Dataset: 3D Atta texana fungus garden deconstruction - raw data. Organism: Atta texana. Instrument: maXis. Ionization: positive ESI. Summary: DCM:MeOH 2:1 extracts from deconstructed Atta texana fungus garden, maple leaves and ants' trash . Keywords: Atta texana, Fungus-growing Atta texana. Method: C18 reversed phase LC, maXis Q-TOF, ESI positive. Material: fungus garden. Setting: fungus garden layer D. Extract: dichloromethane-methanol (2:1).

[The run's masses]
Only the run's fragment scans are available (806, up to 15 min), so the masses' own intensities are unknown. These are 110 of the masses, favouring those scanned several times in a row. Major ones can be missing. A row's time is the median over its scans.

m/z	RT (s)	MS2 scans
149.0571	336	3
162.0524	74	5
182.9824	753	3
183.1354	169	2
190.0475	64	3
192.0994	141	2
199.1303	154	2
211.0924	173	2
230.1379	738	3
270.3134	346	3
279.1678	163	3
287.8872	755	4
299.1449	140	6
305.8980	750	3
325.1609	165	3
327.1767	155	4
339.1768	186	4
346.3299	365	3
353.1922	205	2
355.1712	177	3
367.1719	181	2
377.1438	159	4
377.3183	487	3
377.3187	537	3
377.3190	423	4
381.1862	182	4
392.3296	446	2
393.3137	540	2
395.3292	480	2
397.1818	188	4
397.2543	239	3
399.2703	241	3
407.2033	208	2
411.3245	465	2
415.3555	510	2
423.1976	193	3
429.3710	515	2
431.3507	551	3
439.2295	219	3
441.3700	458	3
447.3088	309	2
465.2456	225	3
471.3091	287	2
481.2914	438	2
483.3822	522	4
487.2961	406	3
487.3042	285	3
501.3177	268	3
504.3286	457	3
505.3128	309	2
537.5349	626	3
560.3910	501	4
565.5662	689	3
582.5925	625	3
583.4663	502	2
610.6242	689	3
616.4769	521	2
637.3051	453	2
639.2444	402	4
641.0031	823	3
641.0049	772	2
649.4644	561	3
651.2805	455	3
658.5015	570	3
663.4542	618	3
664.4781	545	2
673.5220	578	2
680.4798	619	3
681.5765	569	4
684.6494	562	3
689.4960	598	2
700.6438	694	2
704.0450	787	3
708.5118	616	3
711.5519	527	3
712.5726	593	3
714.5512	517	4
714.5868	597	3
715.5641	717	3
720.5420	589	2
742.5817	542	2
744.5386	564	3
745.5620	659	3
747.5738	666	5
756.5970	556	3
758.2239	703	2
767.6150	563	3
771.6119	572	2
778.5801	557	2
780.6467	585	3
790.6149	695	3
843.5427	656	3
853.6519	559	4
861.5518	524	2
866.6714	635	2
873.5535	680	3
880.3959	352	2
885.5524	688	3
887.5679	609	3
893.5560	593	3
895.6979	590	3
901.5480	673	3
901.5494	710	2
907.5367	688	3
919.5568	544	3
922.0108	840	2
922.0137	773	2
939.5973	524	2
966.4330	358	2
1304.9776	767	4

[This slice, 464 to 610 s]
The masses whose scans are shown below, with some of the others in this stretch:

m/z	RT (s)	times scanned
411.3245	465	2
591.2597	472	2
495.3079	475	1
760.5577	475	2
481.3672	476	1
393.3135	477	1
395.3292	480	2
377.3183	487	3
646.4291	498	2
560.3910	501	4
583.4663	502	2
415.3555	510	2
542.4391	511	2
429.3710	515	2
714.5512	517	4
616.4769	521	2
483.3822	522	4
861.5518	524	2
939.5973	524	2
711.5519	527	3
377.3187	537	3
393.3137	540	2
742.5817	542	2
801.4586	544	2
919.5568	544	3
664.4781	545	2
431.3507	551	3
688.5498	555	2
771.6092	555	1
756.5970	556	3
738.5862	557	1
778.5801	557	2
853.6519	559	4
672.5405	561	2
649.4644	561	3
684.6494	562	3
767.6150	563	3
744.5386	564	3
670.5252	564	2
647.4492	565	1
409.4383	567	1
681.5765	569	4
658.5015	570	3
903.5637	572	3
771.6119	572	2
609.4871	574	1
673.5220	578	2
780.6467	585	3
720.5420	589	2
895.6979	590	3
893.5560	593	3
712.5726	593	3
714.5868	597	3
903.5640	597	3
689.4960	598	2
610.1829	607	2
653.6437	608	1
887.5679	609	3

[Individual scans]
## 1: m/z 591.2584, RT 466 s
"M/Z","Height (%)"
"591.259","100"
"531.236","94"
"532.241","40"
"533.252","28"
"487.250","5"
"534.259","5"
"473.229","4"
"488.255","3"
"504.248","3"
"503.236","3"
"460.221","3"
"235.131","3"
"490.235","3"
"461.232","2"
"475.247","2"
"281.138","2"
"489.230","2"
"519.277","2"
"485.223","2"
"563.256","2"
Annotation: C35H35N4O5+; most likely C35H34N4O5 as [M+H]+. No structure assigned. A better scan would help confirm this. Estimated probability 0.71.
Fragment ions:
  531.236: C33H31N4O3+
  533.252: C33H33N4O3+
  591.259: C35H35N4O5+ precursor

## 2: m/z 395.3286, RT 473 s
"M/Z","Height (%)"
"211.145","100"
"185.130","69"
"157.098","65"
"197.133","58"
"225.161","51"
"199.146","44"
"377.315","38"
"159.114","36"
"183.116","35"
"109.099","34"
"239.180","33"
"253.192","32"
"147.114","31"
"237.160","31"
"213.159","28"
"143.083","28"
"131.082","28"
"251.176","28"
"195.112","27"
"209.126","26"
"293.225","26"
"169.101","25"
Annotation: Small ions: 169.101 C13H13+. Formula candidates: C26H44NaO+ 0.09. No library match.

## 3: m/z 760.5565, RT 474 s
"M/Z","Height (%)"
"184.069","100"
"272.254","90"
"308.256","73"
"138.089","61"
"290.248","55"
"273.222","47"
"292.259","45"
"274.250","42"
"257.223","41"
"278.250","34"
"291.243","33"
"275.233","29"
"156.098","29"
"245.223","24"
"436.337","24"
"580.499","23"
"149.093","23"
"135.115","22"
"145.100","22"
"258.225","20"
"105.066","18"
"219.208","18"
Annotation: Small ions: 145.100 C11H13+, 105.066 C3H9N2O2+. Formula: undetermined. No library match.

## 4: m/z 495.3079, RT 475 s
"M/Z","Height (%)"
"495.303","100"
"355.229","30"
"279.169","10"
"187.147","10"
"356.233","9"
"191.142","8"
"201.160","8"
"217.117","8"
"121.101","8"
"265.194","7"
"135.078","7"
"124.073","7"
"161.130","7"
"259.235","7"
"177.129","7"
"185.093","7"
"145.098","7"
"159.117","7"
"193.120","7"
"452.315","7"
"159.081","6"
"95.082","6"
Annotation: Small ions: 159.117 C12H15+, 121.101 C9H13+. Formula: undetermined. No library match.

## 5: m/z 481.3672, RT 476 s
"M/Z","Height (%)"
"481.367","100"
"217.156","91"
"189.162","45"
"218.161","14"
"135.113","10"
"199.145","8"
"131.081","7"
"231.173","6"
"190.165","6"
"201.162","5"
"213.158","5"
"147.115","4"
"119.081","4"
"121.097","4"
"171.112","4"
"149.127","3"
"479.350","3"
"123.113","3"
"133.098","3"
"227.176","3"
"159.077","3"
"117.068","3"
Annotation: Ion formula C32H49O3+; adduct and structure open. A better scan would help confirm this. Much of the strong signal is not assigned to this ion.

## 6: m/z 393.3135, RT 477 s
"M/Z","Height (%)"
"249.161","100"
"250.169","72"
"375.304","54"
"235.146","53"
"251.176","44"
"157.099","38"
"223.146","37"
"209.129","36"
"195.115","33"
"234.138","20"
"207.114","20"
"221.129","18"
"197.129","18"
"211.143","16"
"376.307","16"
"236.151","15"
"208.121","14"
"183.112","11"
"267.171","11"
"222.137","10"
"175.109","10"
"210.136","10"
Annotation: Mass differences fit H2O to 375.304. Formula candidates: C26H42NaO+ 0.09. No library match.

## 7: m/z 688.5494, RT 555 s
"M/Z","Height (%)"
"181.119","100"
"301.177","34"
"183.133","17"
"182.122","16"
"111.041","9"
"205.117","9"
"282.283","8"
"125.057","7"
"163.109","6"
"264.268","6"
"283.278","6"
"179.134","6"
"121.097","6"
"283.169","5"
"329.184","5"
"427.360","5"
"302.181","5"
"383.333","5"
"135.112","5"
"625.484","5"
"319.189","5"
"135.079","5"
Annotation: Small ions: 135.112 C5H15N2O2+, 121.097 C4H13N2O2+. Formula: undetermined. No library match.

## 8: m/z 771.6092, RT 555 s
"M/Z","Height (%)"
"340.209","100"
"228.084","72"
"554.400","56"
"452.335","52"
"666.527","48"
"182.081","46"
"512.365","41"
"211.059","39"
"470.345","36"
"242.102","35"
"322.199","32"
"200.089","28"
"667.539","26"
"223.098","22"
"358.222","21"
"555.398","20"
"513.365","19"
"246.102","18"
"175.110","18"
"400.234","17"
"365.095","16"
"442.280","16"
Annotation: C43H83N2O9+; most likely C43H79NO9 as [M+NH4]+. No structure assigned. Estimated probability 0.75.
Fragment ions:
  182.081: C9H12NO3+
  211.059: C10H11O5+
  223.098: C15H13NO+•
  242.102: C11H16NO5+
  246.102: C18H14O+•
  322.199: C18H28NO4+
  358.222: C18H32NO6+
  400.234: C20H34NO7+
  442.280: C23H40NO7+
  452.335: C26H46NO5+
  470.345: C26H48NO6+
  513.365: C28H51NO7+•
  555.398: C30H55N2O7+
  666.527: C39H72NO7+
  667.539: C42H71N2O4+

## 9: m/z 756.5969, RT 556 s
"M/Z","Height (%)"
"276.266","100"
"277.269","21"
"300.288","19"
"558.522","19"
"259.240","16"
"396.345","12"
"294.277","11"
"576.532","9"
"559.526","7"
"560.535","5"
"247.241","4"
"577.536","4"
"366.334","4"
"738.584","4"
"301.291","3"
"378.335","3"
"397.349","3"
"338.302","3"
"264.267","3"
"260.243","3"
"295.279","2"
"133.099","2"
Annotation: Ion formula C43H82NO9+; adduct and structure open. Another ion of the same compound would help confirm this.

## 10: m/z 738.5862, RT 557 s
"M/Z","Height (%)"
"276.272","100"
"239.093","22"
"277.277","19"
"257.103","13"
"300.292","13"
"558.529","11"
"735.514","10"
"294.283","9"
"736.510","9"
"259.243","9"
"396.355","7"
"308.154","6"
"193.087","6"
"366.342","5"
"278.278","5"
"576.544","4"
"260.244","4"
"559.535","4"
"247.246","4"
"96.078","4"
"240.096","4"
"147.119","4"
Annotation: Ion formula C43H80NO8+; adduct and structure open. A better scan would help confirm this. Much of the strong signal is not assigned to this ion.

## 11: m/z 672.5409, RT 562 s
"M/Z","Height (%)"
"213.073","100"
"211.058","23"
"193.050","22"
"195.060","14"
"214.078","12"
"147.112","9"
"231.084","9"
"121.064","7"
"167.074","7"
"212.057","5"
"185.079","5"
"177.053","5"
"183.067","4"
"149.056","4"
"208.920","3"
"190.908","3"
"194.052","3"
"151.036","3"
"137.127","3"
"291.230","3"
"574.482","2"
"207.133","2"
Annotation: Ion formula probably C38H74NO8+. A better scan would help confirm this. Much of the strong signal is not assigned to this ion.

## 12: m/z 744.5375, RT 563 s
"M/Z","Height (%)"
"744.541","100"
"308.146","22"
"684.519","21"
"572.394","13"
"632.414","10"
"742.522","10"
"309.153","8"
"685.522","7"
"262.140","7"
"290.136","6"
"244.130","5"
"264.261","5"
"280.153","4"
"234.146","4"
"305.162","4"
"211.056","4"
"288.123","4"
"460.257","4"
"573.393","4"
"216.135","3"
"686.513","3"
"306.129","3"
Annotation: Mass differences fit C2H4O2 to 684.519. Formula: undetermined. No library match.

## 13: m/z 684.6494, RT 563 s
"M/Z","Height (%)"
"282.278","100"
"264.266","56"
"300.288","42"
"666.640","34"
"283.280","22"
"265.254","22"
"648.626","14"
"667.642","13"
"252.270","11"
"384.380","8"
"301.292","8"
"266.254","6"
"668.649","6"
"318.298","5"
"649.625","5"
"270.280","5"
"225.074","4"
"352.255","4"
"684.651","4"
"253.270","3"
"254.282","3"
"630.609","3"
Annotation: A weak lead: Cer 42:0;O4, C42H85NO5, [M+H]+. A better scan would help confirm this. Estimated probability 0.69.
Fragment ions:
  252.270: C17H34N+
  282.278: C18H36NO+
  318.298: C18H40NO3+
  648.626: C42H82NO3+
  666.640: C42H84NO4+
  684.651: C42H86NO5+ precursor

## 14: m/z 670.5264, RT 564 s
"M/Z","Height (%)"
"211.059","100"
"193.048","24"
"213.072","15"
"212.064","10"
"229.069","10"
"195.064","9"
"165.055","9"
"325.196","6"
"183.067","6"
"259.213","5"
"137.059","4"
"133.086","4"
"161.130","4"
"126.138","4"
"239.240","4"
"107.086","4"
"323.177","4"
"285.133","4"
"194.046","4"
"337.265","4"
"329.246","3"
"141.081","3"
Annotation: C38H72NO8+; most likely C38H68O8 as [M+NH4]+. No structure assigned. A better scan would help confirm this. Estimated probability 0.75.
Fragment ions:
  137.059: C8H9O2+
  165.055: C9H9O3+
  195.064: C10H11O4+
  211.059: C10H11O5+
  229.069: C10H13O6+
  325.196: C25H25+
Chance of each structure for C38H68O8 [M+NH4]+:
  CCCCCCCCCCCCC(O)C1CCC(C(O)CCCC2OC(C)(C)OC2CCCCCC(O)CC2=CC(C)OC2=O)O1, p=0.15
  CCCCCCCCCCCCC(O)C1CCC(C(O)CCC2CC(CCCCCC(O)CC3=CC(C)OC3=O)OC(C)(C)O2)O1, p=0.09
  CCCCCCCCCCCCC1OC(C)(C)OC1CCC(O)C1CCC(CC(O)CCCCCC(O)CC2=CC(C)OC2=O)O1, p=0.07
  CCCCCCCCCCCCC(O)C1CCC(C(O)CCC(O)C2CCC(CCCCCCC(O)CC3=CC(C)OC3=O)O2)O1, p=0.04
  not listed, p=0.65

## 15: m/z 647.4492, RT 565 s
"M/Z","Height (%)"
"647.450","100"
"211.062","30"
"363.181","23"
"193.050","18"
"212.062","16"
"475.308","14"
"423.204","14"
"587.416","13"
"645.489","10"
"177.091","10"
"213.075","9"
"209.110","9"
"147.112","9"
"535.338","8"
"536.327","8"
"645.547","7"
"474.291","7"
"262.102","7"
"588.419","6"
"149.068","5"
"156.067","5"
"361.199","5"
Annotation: Ion formula C36H64NaO8+; adduct and structure open. A better scan would help confirm this.

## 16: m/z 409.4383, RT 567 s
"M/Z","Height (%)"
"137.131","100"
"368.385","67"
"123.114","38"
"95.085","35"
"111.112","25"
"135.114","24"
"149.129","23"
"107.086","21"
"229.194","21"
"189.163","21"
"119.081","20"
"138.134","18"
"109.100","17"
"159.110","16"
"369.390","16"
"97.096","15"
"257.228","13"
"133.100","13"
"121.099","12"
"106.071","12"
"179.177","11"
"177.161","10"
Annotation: Small ions: 119.081 C4H11N2O2+, 107.086 C8H11+, 95.085 C7H11+. Formula: undetermined. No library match.

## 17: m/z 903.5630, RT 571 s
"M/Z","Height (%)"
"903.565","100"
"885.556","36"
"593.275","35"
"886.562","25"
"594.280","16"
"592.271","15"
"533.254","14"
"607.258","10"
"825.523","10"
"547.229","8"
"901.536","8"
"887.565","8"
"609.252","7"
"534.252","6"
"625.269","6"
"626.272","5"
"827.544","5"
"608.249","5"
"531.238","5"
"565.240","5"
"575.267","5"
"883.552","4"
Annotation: C55H75N4O7+; most likely C55H74N4O7 as [M+H]+. No structure assigned. Estimated probability 0.77. Likely class: Tetrapyrroles and derivatives.
Fragment ions:
  534.252: C34H34N2O4+•
  547.229: C30H33N3O7+•
  575.267: C35H35N4O4+
  592.271: C37H38NO6+
  593.275: C35H37N4O5+
  607.258: C35H35N4O6+
  608.249: C36H36N2O7+•
  626.272: C35H38N4O7+•
  825.523: C54H69N2O5+
  827.544: C53H71N4O4+
  885.556: C55H73N4O6+
  886.562: C55H74N4O6+•
  903.565: C55H75N4O7+ precursor

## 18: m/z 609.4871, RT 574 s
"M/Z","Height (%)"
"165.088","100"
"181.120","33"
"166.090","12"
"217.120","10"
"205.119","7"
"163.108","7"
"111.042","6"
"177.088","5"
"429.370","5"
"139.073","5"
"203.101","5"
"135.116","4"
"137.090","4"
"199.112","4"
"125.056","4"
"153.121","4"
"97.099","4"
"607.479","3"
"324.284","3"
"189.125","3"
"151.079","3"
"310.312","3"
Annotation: Ion formula probably C40H65O4+. A better scan would help confirm this. Much of the strong signal is not assigned to this ion.

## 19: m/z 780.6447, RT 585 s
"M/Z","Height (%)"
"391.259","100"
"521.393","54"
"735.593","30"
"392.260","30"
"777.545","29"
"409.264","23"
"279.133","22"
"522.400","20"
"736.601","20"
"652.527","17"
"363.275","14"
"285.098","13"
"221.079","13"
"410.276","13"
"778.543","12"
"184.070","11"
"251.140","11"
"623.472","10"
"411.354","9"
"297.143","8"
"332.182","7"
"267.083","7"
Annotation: Formula: undetermined. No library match.

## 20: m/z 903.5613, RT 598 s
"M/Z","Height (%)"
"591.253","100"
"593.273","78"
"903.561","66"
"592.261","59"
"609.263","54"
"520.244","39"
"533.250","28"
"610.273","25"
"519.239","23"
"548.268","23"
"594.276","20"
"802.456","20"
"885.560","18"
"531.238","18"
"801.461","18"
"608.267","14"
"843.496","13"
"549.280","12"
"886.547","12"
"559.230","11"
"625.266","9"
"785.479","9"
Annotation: C55H75N4O7+; most likely C55H74N4O7 as [M+H]+. No structure assigned.

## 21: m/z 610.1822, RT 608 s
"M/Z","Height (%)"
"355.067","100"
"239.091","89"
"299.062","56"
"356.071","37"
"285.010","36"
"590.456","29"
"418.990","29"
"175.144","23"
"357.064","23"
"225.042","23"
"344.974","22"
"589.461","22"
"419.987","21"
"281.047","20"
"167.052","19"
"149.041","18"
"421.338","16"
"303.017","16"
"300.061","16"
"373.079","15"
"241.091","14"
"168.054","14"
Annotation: Likely siloxane background ion. Estimated probability 0.95.

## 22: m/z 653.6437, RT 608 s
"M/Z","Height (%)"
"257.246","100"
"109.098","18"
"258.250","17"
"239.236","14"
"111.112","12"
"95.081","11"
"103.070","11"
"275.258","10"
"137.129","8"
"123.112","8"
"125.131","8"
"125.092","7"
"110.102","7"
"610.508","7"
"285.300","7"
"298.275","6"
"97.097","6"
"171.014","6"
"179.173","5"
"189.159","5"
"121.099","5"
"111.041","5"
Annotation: Ion formula probably C42H85O4+. Estimated probability 0.90.
Fragment ions:
  239.236: C16H31O+
  257.246: C16H33O2+
  275.258: C16H35O3+

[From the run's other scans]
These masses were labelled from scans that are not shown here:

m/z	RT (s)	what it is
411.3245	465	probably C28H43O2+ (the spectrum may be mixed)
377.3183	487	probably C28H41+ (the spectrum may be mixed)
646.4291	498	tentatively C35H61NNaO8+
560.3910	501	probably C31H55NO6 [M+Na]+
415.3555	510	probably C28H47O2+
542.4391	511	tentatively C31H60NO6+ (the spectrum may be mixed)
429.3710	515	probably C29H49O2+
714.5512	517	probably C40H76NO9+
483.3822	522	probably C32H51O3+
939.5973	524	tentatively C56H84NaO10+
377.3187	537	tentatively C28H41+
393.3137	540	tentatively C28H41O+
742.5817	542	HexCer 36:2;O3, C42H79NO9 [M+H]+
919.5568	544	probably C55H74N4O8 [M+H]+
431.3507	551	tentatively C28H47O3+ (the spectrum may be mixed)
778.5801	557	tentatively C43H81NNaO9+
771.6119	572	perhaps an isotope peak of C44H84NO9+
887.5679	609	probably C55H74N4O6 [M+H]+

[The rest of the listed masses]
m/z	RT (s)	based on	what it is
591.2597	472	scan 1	probably C35H34N4O5 [M+H]+
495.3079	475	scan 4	unknown
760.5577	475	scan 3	unknown
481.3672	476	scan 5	probably C32H49O3+ (the spectrum may be mixed)
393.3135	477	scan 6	unknown
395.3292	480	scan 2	unknown
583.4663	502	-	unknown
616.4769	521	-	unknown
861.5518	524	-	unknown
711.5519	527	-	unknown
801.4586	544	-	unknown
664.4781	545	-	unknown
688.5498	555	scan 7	unknown
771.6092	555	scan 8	probably C43H79NO9 [M+NH4]+
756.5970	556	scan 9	probably C43H82NO9+
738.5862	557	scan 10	probably C43H80NO8+ (the spectrum may be mixed)
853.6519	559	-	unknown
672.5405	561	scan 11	tentatively C38H74NO8+ (the spectrum may be mixed)
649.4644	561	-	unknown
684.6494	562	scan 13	tentatively Cer 42:0;O4, C42H85NO5 [M+H]+
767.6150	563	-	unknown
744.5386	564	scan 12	unknown
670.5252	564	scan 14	probably C38H68O8 [M+NH4]+
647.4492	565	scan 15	probably C36H64NaO8+
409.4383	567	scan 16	unknown
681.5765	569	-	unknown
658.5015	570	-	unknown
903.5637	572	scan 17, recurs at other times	probably C55H74N4O7 [M+H]+ (perhaps background, or a peak's tail)
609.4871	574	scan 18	tentatively C40H65O4+ (the spectrum may be mixed)
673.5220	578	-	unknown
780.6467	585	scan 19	unknown
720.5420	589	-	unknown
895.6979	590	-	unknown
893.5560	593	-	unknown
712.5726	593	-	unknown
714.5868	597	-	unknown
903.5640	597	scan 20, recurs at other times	probably C55H74N4O7 [M+H]+ (perhaps background, or a peak's tail)
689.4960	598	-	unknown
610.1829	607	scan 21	probably a siloxane background ion
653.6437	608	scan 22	tentatively C42H85O4+